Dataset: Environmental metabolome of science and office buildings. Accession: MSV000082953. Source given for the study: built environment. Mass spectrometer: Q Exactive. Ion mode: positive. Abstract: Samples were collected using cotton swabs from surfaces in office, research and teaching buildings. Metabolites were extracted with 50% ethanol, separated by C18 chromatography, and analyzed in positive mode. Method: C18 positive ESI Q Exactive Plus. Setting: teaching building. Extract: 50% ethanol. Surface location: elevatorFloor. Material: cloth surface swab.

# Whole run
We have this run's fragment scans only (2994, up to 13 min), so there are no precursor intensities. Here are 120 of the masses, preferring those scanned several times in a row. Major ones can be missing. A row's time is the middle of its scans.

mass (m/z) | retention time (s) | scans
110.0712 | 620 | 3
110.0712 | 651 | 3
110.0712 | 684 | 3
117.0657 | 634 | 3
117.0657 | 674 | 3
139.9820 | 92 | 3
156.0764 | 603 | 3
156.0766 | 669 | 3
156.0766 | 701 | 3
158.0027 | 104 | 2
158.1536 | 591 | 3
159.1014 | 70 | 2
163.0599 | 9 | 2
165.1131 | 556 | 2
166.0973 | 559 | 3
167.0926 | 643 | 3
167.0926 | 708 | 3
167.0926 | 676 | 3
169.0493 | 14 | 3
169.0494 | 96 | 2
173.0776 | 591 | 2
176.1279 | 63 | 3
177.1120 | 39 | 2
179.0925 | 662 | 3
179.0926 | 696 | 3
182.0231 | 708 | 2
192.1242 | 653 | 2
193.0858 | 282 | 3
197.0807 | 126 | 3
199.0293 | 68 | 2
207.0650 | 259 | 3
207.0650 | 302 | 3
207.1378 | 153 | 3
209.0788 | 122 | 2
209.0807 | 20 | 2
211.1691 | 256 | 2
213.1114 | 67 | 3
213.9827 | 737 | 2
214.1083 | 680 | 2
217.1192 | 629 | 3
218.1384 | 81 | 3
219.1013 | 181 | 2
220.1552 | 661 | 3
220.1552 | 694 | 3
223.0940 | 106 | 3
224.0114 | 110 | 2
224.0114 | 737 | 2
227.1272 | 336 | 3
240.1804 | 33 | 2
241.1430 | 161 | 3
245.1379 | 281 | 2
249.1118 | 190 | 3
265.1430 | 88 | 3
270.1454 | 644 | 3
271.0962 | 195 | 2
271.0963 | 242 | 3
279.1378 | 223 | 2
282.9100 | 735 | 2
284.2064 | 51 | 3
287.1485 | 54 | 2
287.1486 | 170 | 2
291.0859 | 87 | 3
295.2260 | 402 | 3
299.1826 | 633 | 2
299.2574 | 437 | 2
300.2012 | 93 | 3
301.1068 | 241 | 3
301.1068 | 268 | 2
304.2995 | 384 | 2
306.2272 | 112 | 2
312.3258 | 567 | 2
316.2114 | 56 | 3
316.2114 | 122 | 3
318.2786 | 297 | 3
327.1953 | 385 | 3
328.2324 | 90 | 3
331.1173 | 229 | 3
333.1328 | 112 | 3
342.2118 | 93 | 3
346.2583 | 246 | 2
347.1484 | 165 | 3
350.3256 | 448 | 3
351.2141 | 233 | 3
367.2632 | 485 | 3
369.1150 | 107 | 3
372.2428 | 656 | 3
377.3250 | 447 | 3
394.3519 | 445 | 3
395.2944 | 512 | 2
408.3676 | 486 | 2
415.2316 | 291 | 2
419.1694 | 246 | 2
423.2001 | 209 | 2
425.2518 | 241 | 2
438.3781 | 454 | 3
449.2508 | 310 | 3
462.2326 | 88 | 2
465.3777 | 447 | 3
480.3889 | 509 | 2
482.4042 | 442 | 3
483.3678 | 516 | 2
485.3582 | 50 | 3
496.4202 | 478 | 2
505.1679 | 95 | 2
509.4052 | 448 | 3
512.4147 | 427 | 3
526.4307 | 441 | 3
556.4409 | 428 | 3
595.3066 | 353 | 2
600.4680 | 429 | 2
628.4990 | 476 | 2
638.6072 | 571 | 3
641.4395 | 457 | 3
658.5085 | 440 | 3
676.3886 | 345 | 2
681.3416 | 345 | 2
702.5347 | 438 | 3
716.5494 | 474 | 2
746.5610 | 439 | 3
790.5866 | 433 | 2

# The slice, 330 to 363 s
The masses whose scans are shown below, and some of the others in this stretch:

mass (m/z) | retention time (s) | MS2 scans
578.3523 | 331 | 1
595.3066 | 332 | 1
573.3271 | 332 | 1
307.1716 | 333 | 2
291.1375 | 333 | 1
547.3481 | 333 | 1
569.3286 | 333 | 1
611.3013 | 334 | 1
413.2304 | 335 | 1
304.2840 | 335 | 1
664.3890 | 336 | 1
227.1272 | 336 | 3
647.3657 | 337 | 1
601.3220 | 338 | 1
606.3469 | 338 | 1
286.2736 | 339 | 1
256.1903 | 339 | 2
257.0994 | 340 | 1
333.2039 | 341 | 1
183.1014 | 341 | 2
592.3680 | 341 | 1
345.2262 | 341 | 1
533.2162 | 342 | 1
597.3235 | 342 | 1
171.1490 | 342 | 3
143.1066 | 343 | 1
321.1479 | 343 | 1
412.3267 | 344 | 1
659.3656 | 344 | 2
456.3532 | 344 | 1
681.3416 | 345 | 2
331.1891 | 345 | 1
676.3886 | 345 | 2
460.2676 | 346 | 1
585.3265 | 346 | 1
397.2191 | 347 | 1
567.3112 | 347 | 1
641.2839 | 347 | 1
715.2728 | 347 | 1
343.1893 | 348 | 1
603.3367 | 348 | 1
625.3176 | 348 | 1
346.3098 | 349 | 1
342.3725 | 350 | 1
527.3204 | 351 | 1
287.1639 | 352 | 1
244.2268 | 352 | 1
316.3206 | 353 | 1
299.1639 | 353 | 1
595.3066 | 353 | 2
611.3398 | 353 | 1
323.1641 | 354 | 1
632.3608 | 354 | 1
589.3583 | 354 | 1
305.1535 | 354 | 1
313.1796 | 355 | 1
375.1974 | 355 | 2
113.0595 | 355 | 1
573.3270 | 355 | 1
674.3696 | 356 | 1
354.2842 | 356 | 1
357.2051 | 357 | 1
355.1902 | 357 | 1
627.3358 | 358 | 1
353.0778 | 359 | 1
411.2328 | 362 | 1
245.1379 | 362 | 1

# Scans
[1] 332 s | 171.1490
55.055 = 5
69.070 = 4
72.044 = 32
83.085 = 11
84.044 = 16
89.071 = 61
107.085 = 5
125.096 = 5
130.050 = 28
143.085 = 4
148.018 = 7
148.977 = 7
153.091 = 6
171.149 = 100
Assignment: Likely formula C9H18N2O ([M+H]+, ion C9H19N2O+). Estimated probability 0.91.
Peaks: m/z 171.149 C9H19N2O+ (precursor) | m/z 125.096 C8H13O+ (loss of CH6N2) | m/z 107.085 C8H11+ | m/z 89.071 C3H9N2O+ (loss of C6H10) | m/z 84.044 C4H6NO+ (loss of C5H13N) | m/z 83.085 C6H11+ (loss of C3H8N2O) | m/z 72.044 C3H6NO+ (loss of C6H13N) | m/z 69.070 C5H9+ | m/z 55.055 C4H7+
Candidates for C9H18N2O [M+H]+, with the chance of each: 3-Cyclohexyl-1,1-dimethylurea, CN(C)C(=O)NC1CCCCC1: 0.14 | not listed: 0.86

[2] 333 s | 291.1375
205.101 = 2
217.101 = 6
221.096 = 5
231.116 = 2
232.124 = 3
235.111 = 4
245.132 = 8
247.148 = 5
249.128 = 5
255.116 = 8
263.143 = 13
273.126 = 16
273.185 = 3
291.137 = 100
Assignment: Composition C20H19O2+; not identified further. Estimated probability 0.98.
Peaks: m/z 291.137 C20H19O2+ (precursor) | m/z 273.126 C20H17O+ (loss of H2O) | m/z 263.143 C19H19O+ (loss of CO) | m/z 255.116 C20H15+ (loss of 2 H2O) | m/z 249.128 C18H17O+ (loss of C2H2O) | m/z 247.148 C19H19+ (loss of CO2) | m/z 245.132 C19H17+ (loss of CH2O2) | m/z 235.111 C17H15O+ (loss of C3H4O) | m/z 232.124 C18H16+• | m/z 231.116 C18H15+ (loss of C2H4O2) | m/z 221.096 C16H13O+ (loss of C4H6O) | m/z 217.101 C17H13+ (loss of C3H6O2) | m/z 205.101 C16H13+ (loss of C4H6O2)

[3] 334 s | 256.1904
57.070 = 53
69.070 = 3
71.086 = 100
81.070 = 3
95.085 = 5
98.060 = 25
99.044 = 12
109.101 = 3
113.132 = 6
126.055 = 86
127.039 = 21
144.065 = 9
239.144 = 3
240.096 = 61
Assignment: Likely formula C14H25NO3 ([M+H]+, ion C14H26NO3+). Estimated probability 0.91.
Peaks: m/z 144.065 C6H10NO3+ | m/z 127.039 C6H7O3+ | m/z 126.055 C6H8NO2+ | m/z 113.132 C8H17+ | m/z 99.044 C5H7O2+ | m/z 98.060 C5H8NO+ | m/z 95.085 C7H11+ | m/z 71.086 C5H11+ | m/z 57.070 C4H9+

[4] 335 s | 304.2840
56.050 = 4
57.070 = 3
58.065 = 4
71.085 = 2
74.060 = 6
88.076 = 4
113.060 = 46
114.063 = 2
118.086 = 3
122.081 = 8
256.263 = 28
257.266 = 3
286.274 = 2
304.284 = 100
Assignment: Composition C17H38NO3+; not identified further. Estimated probability 0.99.
Peaks: m/z 304.284 C17H38NO3+ (precursor) | m/z 286.274 C17H36NO2+ (loss of H2O) | m/z 256.263 C16H34NO+ (loss of CH4O2) | m/z 122.081 C4H12NO3+ | m/z 118.086 C5H12NO2+ | m/z 113.060 C6H9O2+ | m/z 88.076 C4H10NO+ | m/z 74.060 C3H8NO+ | m/z 71.085 C5H11+ | m/z 58.065 C3H8N+ | m/z 57.070 C4H9+ | m/z 56.050 C3H6N+

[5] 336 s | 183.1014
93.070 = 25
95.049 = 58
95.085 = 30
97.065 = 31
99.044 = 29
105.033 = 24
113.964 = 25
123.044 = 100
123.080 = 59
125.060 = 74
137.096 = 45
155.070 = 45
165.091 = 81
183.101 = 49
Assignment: Composition C10H15O3+; not identified further. Estimated probability 1.00.
Peaks: m/z 183.101 C10H15O3+ (precursor) | m/z 165.091 C10H13O2+ (loss of H2O) | m/z 155.070 C8H11O3+ (loss of C2H4) | m/z 137.096 C9H13O+ (loss of CH2O2) | m/z 125.060 C7H9O2+ (loss of C3H6O) | m/z 123.080 C8H11O+ (loss of C2H4O2) | m/z 123.044 C7H7O2+ (loss of C3H8O) | m/z 105.033 C7H5O+ | m/z 99.044 C5H7O2+ (loss of C5H8O) | m/z 97.065 C6H9O+ (loss of C4H6O2) | m/z 95.085 C7H11+ (loss of C3H4O3) | m/z 95.049 C6H7O+ (loss of C4H8O2) | m/z 93.070 C7H9+ (loss of C3H6O3)

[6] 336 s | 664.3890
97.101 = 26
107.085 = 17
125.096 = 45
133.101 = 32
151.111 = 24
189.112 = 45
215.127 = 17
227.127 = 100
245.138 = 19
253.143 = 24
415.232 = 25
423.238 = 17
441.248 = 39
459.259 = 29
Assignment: Likely formula C32H54O13 ([M+NH4]+, ion C32H58NO13+). Estimated probability 0.99.
Peaks: m/z 459.259 C23H39O9+ | m/z 441.248 C23H37O8+ | m/z 415.232 C21H35O8+ | m/z 253.143 C14H21O4+ | m/z 245.138 C12H21O5+ | m/z 227.127 C12H19O4+ | m/z 215.127 C11H19O4+ | m/z 189.112 C9H17O4+ | m/z 151.111 C10H15O+ | m/z 133.101 C10H13+ | m/z 125.096 C8H13O+ | m/z 107.085 C8H11+ | m/z 97.101 C7H13+

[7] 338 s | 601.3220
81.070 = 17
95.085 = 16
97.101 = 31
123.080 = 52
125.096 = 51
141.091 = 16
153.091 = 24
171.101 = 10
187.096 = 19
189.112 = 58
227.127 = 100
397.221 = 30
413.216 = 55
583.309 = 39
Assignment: Likely formula C30H48O12 ([M+H]+, ion C30H49O12+). Estimated probability 0.93.
Peaks: m/z 583.309 C30H47O11+ (loss of H2O) | m/z 413.216 C21H33O8+ | m/z 397.221 C21H33O7+ | m/z 227.127 C12H19O4+ | m/z 189.112 C9H17O4+ | m/z 187.096 C9H15O4+ | m/z 171.101 C9H15O3+ | m/z 153.091 C9H13O2+ | m/z 141.091 C8H13O2+ | m/z 125.096 C8H13O+ | m/z 123.080 C8H11O+ | m/z 97.101 C7H13+ | m/z 95.085 C7H11+ | m/z 81.070 C6H9+

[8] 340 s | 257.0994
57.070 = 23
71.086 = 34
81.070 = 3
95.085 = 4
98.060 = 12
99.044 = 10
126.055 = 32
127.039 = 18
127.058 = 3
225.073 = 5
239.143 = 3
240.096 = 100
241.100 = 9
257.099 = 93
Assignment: Likely formula C16H16OS ([M+H]+, ion C16H17OS+). A better scan would help confirm this. Estimated probability 0.84.
Peaks: m/z 257.099 C16H17OS+ (precursor) | m/z 240.096 C16H16S+• | m/z 225.073 C15H13S+ (loss of CH4O) | m/z 95.085 C7H11+ | m/z 71.086 C5H11+ | m/z 57.070 C4H9+

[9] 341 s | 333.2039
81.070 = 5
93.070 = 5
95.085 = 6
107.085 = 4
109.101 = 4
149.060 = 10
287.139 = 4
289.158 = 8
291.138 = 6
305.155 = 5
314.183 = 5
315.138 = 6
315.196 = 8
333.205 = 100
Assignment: Composition C18H30NaO4+; not identified further. This ion alone may not settle the call. Estimated probability 0.96.
Peaks: m/z 333.205 C18H30NaO4+ (precursor) | m/z 149.060 C9H9O2+ | m/z 109.101 C8H13+ | m/z 107.085 C8H11+ | m/z 95.085 C7H11+ | m/z 93.070 C7H9+ | m/z 81.070 C6H9+

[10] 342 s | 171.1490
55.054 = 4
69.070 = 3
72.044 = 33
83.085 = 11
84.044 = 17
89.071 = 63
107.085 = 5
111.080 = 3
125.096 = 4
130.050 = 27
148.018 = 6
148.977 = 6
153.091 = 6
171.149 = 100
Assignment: Likely formula C9H18N2O ([M+H]+, ion C9H19N2O+). Estimated probability 0.92.
Peaks: m/z 171.149 C9H19N2O+ (precursor) | m/z 125.096 C8H13O+ (loss of CH6N2) | m/z 111.080 C7H11O+ (loss of C2H8N2) | m/z 107.085 C8H11+ | m/z 89.071 C3H9N2O+ (loss of C6H10) | m/z 84.044 C4H6NO+ (loss of C5H13N) | m/z 83.085 C6H11+ (loss of C3H8N2O) | m/z 72.044 C3H6NO+ (loss of C6H13N) | m/z 69.070 C5H9+ | m/z 55.054 C4H7+
Candidates for C9H18N2O [M+H]+, with the chance of each: 3-Cyclohexyl-1,1-dimethylurea, CN(C)C(=O)NC1CCCCC1: 0.14 | not listed: 0.86

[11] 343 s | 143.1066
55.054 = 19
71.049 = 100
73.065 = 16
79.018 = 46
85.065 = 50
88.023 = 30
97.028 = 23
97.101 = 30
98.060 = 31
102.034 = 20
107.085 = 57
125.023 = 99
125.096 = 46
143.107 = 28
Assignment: Composition C8H15O2+; not identified further. Estimated probability 1.00.
Peaks: m/z 143.107 C8H15O2+ (precursor) | m/z 125.096 C8H13O+ (loss of H2O) | m/z 107.085 C8H11+ (loss of 2 H2O) | m/z 97.101 C7H13+ (loss of CH2O2) | m/z 85.065 C5H9O+ (loss of C3H6O) | m/z 73.065 C4H9O+ (loss of C4H6O) | m/z 71.049 C4H7O+ (loss of C4H8O) | m/z 55.054 C4H7+ (loss of C4H8O2)

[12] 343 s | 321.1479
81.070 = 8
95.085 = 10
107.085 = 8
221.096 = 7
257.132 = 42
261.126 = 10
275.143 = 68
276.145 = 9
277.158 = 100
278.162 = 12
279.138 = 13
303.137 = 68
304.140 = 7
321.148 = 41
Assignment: Composition C21H21O3+; not identified further. Estimated probability 0.95.
Peaks: m/z 321.148 C21H21O3+ (precursor) | m/z 303.137 C21H19O2+ (loss of H2O) | m/z 279.138 C19H19O2+ (loss of C2H2O) | m/z 277.158 C20H21O+ (loss of CO2) | m/z 275.143 C20H19O+ (loss of CH2O2) | m/z 261.126 C19H17O+ (loss of C2H4O2) | m/z 257.132 C20H17+ (loss of CH2O2 + H2O) | m/z 221.096 C16H13O+ | m/z 107.085 C8H11+ | m/z 95.085 C7H11+ | m/z 81.070 C6H9+

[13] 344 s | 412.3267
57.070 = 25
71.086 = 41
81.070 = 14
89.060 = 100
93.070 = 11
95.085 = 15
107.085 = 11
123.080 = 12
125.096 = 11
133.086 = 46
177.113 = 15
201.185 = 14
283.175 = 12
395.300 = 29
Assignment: Likely formula C20H42O7 ([M+NH4]+, ion C20H46NO7+). Estimated probability 0.92. Likely class: Organooxygen compounds. A better scan would help confirm this.
Peaks: m/z 395.300 C20H43O7+ (loss of NH3) | m/z 283.175 C12H27O7+ | m/z 201.185 C12H25O2+ | m/z 177.113 C8H17O4+ | m/z 133.086 C6H13O3+ | m/z 125.096 C8H13O+ | m/z 123.080 C8H11O+ | m/z 107.085 C8H11+ | m/z 95.085 C7H11+ | m/z 93.070 C7H9+ | m/z 89.060 C4H9O2+ | m/z 81.070 C6H9+ | m/z 71.086 C5H11+ | m/z 57.070 C4H9+
Candidates for C20H42O7 [M+NH4]+, with the chance of each: CCCCCCCCOCCOCCOCCOCCOCCOCCO: 0.34 | not listed: 0.66

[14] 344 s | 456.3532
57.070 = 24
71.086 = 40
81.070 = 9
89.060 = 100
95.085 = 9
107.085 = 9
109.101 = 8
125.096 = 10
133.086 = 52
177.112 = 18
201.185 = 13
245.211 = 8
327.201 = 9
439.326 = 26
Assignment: Likely formula C22H46O8 ([M+NH4]+, ion C22H50NO8+). Estimated probability 0.95.
Peaks: m/z 439.326 C22H47O8+ (loss of NH3) | m/z 327.201 C14H31O8+ | m/z 245.211 C14H29O3+ | m/z 201.185 C12H25O2+ | m/z 177.112 C8H17O4+ | m/z 133.086 C6H13O3+ | m/z 125.096 C8H13O+ | m/z 109.101 C8H13+ | m/z 107.085 C8H11+ | m/z 95.085 C7H11+ | m/z 89.060 C4H9O2+ | m/z 81.070 C6H9+ | m/z 71.086 C5H11+ | m/z 57.070 C4H9+
Candidates for C22H46O8 [M+NH4]+, with the chance of each: CCCCCCCCOCCOCCOCCOCCOCCOCCOCCO: 0.50 | CCCCC(CC)COCCOCCOCCOCCOCCOCCOCCO: 0.07 | not listed: 0.43

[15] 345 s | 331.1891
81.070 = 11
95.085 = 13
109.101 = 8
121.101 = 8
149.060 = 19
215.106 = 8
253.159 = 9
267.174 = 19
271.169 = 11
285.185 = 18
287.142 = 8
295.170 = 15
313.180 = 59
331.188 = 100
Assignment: Composition C20H27O4+; not identified further. Estimated probability 0.90.
Peaks: m/z 331.188 C20H27O4+ (precursor) | m/z 313.180 C20H25O3+ (loss of H2O) | m/z 285.185 C19H25O2+ (loss of CH2O2) | m/z 271.169 C18H23O2+ (loss of C2H4O2) | m/z 267.174 C19H23O+ (loss of CH2O2 + H2O) | m/z 253.159 C18H21O+ (loss of C2H6O3) | m/z 215.106 C14H15O2+ | m/z 149.060 C9H9O2+ | m/z 121.101 C9H13+ | m/z 109.101 C8H13+ | m/z 95.085 C7H11+ | m/z 81.070 C6H9+

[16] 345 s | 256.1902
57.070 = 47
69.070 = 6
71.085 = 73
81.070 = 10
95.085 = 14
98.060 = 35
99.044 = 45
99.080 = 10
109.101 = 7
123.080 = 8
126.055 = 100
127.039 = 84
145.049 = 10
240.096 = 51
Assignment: Likely formula C14H25NO3 ([M+H]+, ion C14H26NO3+). Estimated probability 0.91.
Peaks: m/z 127.039 C6H7O3+ | m/z 126.055 C6H8NO2+ | m/z 123.080 C8H11O+ | m/z 109.101 C8H13+ | m/z 99.080 C6H11O+ | m/z 99.044 C5H7O2+ | m/z 98.060 C5H8NO+ | m/z 95.085 C7H11+ | m/z 81.070 C6H9+ | m/z 71.085 C5H11+ | m/z 69.070 C5H9+ | m/z 57.070 C4H9+

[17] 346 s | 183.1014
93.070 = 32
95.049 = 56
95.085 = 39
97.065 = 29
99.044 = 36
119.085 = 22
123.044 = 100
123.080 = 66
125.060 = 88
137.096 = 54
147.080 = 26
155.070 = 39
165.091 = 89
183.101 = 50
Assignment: Composition C10H15O3+; not identified further. Estimated probability 1.00.
Peaks: m/z 183.101 C10H15O3+ (precursor) | m/z 165.091 C10H13O2+ (loss of H2O) | m/z 155.070 C8H11O3+ (loss of C2H4) | m/z 147.080 C10H11O+ (loss of 2 H2O) | m/z 137.096 C9H13O+ (loss of CH2O2) | m/z 125.060 C7H9O2+ (loss of C3H6O) | m/z 123.080 C8H11O+ (loss of C2H4O2) | m/z 123.044 C7H7O2+ (loss of C3H8O) | m/z 119.085 C9H11+ (loss of CH2O2 + H2O) | m/z 99.044 C5H7O2+ (loss of C5H8O) | m/z 97.065 C6H9O+ (loss of C4H6O2) | m/z 95.085 C7H11+ (loss of C3H4O3) | m/z 95.049 C6H7O+ (loss of C4H8O2) | m/z 93.070 C7H9+ (loss of C3H6O3)

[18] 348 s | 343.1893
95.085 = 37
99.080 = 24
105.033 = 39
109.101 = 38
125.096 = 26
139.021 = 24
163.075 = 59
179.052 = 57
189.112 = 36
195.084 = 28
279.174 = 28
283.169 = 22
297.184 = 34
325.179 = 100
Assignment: Losses from the precursor: H2O to 325.179, CH2O2 to 297.184, C2H4O2 to 283.169, CH2O2 + H2O to 279.174. By mass alone: 125.096 C8H13O+, 109.101 C8H13+, 99.080 C6H11O+, 95.085 C7H11+. No formula scored well. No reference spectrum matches.

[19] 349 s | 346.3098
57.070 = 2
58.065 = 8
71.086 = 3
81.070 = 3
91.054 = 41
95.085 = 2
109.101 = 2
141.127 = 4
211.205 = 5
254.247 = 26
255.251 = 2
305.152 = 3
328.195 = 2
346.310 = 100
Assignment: Likely formula C23H40NO ([M]+, ion C23H40NO+). Estimated probability 0.94. Likely class: Benzene and substituted derivatives.
Peaks: m/z 346.310 C23H40NO+ (precursor) | m/z 254.247 C16H32NO+ (loss of C7H8) | m/z 211.205 C14H27O+ | m/z 141.127 C9H17O+ | m/z 109.101 C8H13+ | m/z 95.085 C7H11+ | m/z 91.054 C7H7+ | m/z 81.070 C6H9+ | m/z 71.086 C5H11+ | m/z 58.065 C3H8N+ | m/z 57.070 C4H9+
Candidates for C23H40NO [M]+, with the chance of each: CC(=O)CCCCCCCCCCCC[N+](C)(C)Cc1ccccc1: 0.11 | not listed: 0.89

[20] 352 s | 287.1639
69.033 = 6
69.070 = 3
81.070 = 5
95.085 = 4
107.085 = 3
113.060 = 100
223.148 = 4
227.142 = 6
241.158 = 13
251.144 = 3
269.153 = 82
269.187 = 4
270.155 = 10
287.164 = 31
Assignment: Composition C18H23O3+; not identified further. Estimated probability 0.99.
Peaks: m/z 287.164 C18H23O3+ (precursor) | m/z 269.153 C18H21O2+ (loss of H2O) | m/z 241.158 C17H21O+ (loss of CH2O2) | m/z 227.142 C16H19O+ (loss of C2H4O2) | m/z 223.148 C17H19+ (loss of CH2O2 + H2O) | m/z 113.060 C6H9O2+ | m/z 95.085 C7H11+ | m/z 81.070 C6H9+ | m/z 69.033 C4H5O+

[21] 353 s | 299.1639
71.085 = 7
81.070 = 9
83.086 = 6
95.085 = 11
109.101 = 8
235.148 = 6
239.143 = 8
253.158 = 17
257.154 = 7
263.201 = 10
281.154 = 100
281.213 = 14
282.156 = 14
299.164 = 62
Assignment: Composition C19H23O3+; not identified further. Estimated probability 0.99.
Peaks: m/z 299.164 C19H23O3+ (precursor) | m/z 281.154 C19H21O2+ (loss of H2O) | m/z 257.154 C17H21O2+ (loss of C2H2O) | m/z 253.158 C18H21O+ (loss of CH2O2) | m/z 239.143 C17H19O+ (loss of C2H4O2) | m/z 235.148 C18H19+ (loss of CH2O2 + H2O) | m/z 109.101 C8H13+ | m/z 95.085 C7H11+ | m/z 83.086 C6H11+ | m/z 81.070 C6H9+ | m/z 71.085 C5H11+

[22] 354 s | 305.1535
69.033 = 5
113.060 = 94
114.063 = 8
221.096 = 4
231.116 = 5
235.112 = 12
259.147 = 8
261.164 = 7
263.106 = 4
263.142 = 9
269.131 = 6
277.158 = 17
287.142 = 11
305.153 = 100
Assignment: Ion formula probably C21H21O2+. Estimated probability 0.84.
Peaks: m/z 305.153 C21H21O2+ (precursor) | m/z 287.142 C21H19O+ (loss of H2O) | m/z 277.158 C20H21O+ (loss of CO) | m/z 263.142 C19H19O+ (loss of C2H2O) | m/z 261.164 C20H21+ (loss of CO2) | m/z 259.147 C20H19+ (loss of CH2O2) | m/z 235.112 C17H15O+ (loss of C4H6O) | m/z 231.116 C18H15+ (loss of C3H6O2) | m/z 113.060 C6H9O2+ | m/z 69.033 C4H5O+

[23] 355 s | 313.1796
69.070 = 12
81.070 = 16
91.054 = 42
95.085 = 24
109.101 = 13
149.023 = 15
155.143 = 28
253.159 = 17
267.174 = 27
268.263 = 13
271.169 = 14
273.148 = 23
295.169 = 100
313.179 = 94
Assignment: Composition C20H25O3+; not identified further. Estimated probability 0.99.
Peaks: m/z 313.179 C20H25O3+ (precursor) | m/z 295.169 C20H23O2+ (loss of H2O) | m/z 273.148 C17H21O3+ (loss of C3H4) | m/z 271.169 C18H23O2+ (loss of C2H2O) | m/z 267.174 C19H23O+ (loss of CH2O2) | m/z 253.159 C18H21O+ (loss of C2H4O2) | m/z 155.143 C10H19O+ | m/z 149.023 C8H5O3+ | m/z 109.101 C8H13+ | m/z 95.085 C7H11+ | m/z 91.054 C7H7+ | m/z 81.070 C6H9+ | m/z 69.070 C5H9+

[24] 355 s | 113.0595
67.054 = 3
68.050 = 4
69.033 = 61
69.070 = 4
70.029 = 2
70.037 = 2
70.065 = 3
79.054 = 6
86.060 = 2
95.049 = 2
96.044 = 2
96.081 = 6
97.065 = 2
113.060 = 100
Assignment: Composition C6H9O2+; not identified further. Estimated probability 1.00.
Peaks: m/z 113.060 C6H9O2+ (precursor) | m/z 69.070 C5H9+ (loss of CO2) | m/z 69.033 C4H5O+ (loss of C2H4O) | m/z 67.054 C5H7+ (loss of CH2O2)
Candidates for C6H10O3 [M+H-H2O]+, with the chance of each: (Hydroxyethyl)methacrylate, C=C(C)C(=O)OCCO: 0.39 | not listed: 0.61

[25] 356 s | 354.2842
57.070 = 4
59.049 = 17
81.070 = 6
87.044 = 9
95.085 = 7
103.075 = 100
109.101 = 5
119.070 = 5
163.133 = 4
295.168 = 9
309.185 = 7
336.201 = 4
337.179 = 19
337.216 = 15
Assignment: Likely formula C17H36O6 ([M+NH4]+, ion C17H40NO6+). Estimated probability 0.85. Likely class: Organooxygen compounds. A better scan would help confirm this.
Peaks: m/z 163.133 C8H19O3+ | m/z 119.070 C5H11O3+ | m/z 109.101 C8H13+ | m/z 103.075 C5H11O2+ | m/z 95.085 C7H11+ | m/z 87.044 C4H7O2+ | m/z 81.070 C6H9+ | m/z 59.049 C3H7O+ | m/z 57.070 C4H9+
Candidates for C17H36O6 [M+NH4]+, with the chance of each: CCCCOCCOCCOCOCCOCCOCCCC: 0.34 | not listed: 0.66

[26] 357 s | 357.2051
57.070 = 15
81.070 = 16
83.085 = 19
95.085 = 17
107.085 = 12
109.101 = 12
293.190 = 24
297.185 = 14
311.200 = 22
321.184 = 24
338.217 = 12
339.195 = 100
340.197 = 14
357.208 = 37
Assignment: Composition C22H29O4+; not identified further. Estimated probability 0.99.
Peaks: m/z 357.208 C22H29O4+ (precursor) | m/z 339.195 C22H27O3+ (loss of H2O) | m/z 321.184 C22H25O2+ (loss of 2 H2O) | m/z 311.200 C21H27O2+ (loss of CH2O2) | m/z 297.185 C20H25O2+ (loss of C2H4O2) | m/z 293.190 C21H25O+ (loss of CH2O2 + H2O) | m/z 109.101 C8H13+ | m/z 107.085 C8H11+ | m/z 95.085 C7H11+ | m/z 83.085 C6H11+ | m/z 81.070 C6H9+ | m/z 57.070 C4H9+

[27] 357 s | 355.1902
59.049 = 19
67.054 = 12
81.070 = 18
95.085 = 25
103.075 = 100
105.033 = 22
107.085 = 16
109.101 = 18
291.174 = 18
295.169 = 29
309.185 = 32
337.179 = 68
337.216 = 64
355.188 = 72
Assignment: Composition C22H27O4+; not identified further. Estimated probability 1.00.
Peaks: m/z 355.188 C22H27O4+ (precursor) | m/z 337.179 C22H25O3+ (loss of H2O) | m/z 309.185 C21H25O2+ (loss of CH2O2) | m/z 295.169 C20H23O2+ (loss of C2H4O2) | m/z 291.174 C21H23O+ (loss of CH2O2 + H2O) | m/z 109.101 C8H13+ | m/z 107.085 C8H11+ | m/z 105.033 C7H5O+ | m/z 103.075 C5H11O2+ | m/z 95.085 C7H11+ | m/z 81.070 C6H9+ | m/z 67.054 C5H7+ | m/z 59.049 C3H7O+
Candidates for C22H26O4 [M+H]+, with the chance of each: Seratrodast, CC1=C(C)C(=O)C(C(CCCCCC(=O)O)c2ccccc2)=C(C)C1=O: 0.14 | not listed: 0.86

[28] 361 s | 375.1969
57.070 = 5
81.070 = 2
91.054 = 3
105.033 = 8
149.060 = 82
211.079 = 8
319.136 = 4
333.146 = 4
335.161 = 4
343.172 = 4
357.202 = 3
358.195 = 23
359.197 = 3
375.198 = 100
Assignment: Ion formula probably C22H31O3S+. A better scan would help confirm this. Estimated probability 0.54.
Peaks: m/z 375.198 C22H31O3S+ (precursor) | m/z 358.195 C22H30O2S+• | m/z 343.172 C21H27O2S+ (loss of CH4O) | m/z 319.136 C18H23O3S+ (loss of C4H8) | m/z 211.079 C11H15O2S+ | m/z 149.060 C9H9O2+ | m/z 105.033 C7H5O+ | m/z 57.070 C4H9+
Candidates for C22H30O3S [M+H]+, with the chance of each: Cc1cc(O)c(C(C)(C)C)cc1S(=O)c1cc(C(C)(C)C)c(O)cc1C: 0.16 | Cc1cc(S(=O)c2cc(C)c(O)c(C(C)(C)C)c2)cc(C(C)(C)C)c1O: 0.08 | not listed: 0.76

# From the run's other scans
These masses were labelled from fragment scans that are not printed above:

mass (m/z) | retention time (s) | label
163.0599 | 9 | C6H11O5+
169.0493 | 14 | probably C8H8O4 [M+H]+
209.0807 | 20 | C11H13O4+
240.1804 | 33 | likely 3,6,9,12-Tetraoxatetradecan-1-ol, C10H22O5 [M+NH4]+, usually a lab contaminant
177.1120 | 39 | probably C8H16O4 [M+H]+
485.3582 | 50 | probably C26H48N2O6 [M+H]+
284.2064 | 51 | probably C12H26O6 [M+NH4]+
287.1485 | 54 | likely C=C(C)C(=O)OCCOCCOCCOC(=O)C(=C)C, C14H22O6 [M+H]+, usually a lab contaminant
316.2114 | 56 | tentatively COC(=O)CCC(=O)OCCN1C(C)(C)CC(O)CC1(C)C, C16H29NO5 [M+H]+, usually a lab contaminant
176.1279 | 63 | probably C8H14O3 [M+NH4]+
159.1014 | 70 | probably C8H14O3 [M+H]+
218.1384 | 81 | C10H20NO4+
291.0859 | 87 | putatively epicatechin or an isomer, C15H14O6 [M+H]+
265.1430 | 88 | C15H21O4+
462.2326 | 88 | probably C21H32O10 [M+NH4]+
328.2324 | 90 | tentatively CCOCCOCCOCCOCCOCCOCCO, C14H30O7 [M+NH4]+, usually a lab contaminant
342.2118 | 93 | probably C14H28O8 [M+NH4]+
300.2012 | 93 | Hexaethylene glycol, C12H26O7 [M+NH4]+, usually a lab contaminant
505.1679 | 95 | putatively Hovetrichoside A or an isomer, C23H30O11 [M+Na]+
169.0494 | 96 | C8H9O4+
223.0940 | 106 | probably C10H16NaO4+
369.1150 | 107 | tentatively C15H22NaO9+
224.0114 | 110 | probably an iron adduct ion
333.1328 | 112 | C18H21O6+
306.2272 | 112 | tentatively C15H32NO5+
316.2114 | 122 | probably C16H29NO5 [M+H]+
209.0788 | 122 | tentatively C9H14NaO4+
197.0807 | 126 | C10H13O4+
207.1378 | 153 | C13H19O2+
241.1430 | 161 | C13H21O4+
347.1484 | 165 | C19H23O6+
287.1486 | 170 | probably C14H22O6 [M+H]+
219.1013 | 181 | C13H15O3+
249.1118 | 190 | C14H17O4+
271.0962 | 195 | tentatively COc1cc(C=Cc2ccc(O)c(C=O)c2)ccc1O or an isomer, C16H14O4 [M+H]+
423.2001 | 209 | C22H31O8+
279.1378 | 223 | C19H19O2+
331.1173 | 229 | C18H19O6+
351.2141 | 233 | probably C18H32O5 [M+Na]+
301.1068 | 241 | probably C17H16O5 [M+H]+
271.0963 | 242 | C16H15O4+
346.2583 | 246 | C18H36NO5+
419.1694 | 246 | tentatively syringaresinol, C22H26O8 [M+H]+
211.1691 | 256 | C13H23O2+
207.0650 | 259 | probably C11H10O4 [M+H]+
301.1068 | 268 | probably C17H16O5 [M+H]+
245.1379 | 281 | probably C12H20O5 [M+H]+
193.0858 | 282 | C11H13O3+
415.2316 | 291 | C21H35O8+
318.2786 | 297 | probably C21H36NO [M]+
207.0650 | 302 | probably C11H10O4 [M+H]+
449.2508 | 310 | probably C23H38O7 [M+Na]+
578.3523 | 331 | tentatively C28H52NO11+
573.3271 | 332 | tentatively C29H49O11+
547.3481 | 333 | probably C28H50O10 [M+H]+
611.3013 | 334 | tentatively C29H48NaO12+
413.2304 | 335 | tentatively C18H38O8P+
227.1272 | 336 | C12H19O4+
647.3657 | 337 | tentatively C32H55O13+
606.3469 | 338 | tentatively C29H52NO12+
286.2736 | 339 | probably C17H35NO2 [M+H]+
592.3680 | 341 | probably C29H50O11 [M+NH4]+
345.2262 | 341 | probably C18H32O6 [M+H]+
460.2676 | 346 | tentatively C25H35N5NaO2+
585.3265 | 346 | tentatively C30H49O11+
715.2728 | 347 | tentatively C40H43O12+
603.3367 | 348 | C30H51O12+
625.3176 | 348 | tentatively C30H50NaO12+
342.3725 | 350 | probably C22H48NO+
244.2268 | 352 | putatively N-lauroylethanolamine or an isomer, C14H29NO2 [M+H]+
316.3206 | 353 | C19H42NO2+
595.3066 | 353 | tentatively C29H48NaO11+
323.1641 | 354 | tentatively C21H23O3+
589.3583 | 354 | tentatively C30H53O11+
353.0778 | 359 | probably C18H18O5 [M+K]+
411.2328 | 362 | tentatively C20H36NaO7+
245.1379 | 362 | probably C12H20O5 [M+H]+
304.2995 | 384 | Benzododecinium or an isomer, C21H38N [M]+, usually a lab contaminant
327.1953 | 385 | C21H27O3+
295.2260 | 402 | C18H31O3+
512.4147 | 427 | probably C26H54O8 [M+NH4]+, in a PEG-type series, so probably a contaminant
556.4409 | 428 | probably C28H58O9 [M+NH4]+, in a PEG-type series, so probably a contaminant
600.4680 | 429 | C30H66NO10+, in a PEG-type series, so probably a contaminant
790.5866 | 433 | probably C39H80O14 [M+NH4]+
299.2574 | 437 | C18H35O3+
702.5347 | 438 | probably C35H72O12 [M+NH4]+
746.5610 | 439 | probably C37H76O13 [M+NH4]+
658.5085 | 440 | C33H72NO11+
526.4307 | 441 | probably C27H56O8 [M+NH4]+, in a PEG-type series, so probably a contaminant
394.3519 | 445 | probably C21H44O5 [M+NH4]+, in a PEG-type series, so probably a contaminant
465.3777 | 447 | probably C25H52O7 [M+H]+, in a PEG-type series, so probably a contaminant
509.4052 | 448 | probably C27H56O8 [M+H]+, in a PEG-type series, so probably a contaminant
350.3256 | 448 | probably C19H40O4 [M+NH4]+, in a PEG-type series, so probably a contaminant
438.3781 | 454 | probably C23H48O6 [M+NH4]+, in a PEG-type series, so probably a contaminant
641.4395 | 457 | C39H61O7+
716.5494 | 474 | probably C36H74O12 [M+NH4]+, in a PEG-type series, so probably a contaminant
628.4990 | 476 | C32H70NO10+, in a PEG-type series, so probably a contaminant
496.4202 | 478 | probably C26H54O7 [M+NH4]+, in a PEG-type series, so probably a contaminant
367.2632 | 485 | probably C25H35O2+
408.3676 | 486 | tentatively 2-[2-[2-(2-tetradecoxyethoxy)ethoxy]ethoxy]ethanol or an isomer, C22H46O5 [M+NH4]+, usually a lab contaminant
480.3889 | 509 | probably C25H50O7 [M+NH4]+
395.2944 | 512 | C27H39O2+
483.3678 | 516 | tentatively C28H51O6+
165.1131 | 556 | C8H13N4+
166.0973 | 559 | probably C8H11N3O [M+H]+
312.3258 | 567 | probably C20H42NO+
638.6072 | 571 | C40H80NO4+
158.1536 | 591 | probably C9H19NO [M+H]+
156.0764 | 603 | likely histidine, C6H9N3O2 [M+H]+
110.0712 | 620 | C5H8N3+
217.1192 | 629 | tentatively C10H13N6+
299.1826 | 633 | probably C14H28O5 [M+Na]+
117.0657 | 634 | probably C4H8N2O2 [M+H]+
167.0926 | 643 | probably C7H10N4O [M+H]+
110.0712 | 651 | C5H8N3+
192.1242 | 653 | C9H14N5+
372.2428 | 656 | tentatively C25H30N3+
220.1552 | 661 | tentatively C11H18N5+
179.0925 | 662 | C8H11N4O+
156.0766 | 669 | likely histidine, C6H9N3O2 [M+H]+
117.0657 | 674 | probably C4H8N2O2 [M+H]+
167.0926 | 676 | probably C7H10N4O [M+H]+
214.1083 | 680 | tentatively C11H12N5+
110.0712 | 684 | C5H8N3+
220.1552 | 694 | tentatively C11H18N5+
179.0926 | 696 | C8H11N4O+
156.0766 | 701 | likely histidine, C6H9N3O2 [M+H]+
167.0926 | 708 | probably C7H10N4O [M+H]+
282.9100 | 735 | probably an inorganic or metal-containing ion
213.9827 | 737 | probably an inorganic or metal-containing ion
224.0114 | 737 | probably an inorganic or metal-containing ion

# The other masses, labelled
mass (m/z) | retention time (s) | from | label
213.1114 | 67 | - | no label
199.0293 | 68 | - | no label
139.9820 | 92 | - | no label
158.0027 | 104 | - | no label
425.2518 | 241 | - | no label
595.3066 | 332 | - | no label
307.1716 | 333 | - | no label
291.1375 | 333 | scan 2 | C20H19O2+
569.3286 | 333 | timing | probably [M+Na]+ of the molecule that gives 547.3481 (C28H50O10)
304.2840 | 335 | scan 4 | C17H38NO3+
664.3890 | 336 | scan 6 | probably C32H54O13 [M+NH4]+
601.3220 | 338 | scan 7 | probably C30H48O12 [M+H]+
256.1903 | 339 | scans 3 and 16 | probably C14H25NO3 [M+H]+
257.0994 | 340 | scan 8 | probably C16H16OS [M+H]+
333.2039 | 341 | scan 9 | probably C18H30NaO4+
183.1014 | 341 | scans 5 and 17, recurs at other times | C10H15O3+ (perhaps background, or a peak's tail)
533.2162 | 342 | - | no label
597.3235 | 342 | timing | probably [M+Na]+ of the molecule that gives 592.3680 (C29H50O11)
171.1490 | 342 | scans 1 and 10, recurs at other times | probably C9H18N2O [M+H]+ (perhaps background, or a peak's tail)
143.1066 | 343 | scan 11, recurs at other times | C8H15O2+ (perhaps background, or a peak's tail)
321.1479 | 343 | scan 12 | C21H21O3+
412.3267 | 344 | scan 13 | probably C20H42O7 [M+NH4]+
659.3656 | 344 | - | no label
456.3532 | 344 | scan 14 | probably C22H46O8 [M+NH4]+
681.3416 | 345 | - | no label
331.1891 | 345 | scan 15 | C20H27O4+
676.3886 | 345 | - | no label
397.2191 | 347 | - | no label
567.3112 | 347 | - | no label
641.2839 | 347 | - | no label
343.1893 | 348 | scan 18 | no label
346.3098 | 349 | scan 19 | probably C23H40NO [M]+
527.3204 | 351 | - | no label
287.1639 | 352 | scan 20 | C18H23O3+
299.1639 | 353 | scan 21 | C19H23O3+
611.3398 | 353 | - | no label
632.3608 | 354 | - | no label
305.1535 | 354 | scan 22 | tentatively C21H21O2+
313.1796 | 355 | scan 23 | C20H25O3+
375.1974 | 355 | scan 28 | tentatively C22H31O3S+
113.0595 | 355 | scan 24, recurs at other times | C6H9O2+ (perhaps background, or a peak's tail)
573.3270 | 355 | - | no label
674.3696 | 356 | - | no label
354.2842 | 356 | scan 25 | probably C17H36O6 [M+NH4]+
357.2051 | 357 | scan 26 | C22H29O4+
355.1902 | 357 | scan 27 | C22H27O4+
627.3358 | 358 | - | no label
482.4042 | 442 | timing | probably [M+NH4]+ of the molecule that gives 465.3777 (C25H52O7), in a PEG-type series, so probably a contaminant
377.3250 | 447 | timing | probably [M+H]+ of the molecule that gives 394.3519 (C21H44O5), in a PEG-type series, so probably a contaminant
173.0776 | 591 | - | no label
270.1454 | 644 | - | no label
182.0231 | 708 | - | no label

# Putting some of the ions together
- At 333 s, 2 masses probably come from one molecule, C28H50O10: 547.3481 [M+H]+ and 569.3286 [M+Na]+.
- At 341 s, 2 masses probably come from one molecule, C29H50O11: 592.3680 [M+NH4]+ and 597.3235 [M+Na]+.
- At 445 s, 2 masses probably come from one molecule, C21H44O5, in a PEG-type series, so probably a contaminant: 394.3519 [M+NH4]+ and 377.3250 [M+H]+.
- At 447 s, 2 masses probably come from one molecule, C25H52O7, in a PEG-type series, so probably a contaminant: 465.3777 [M+H]+ and 482.4042 [M+NH4]+.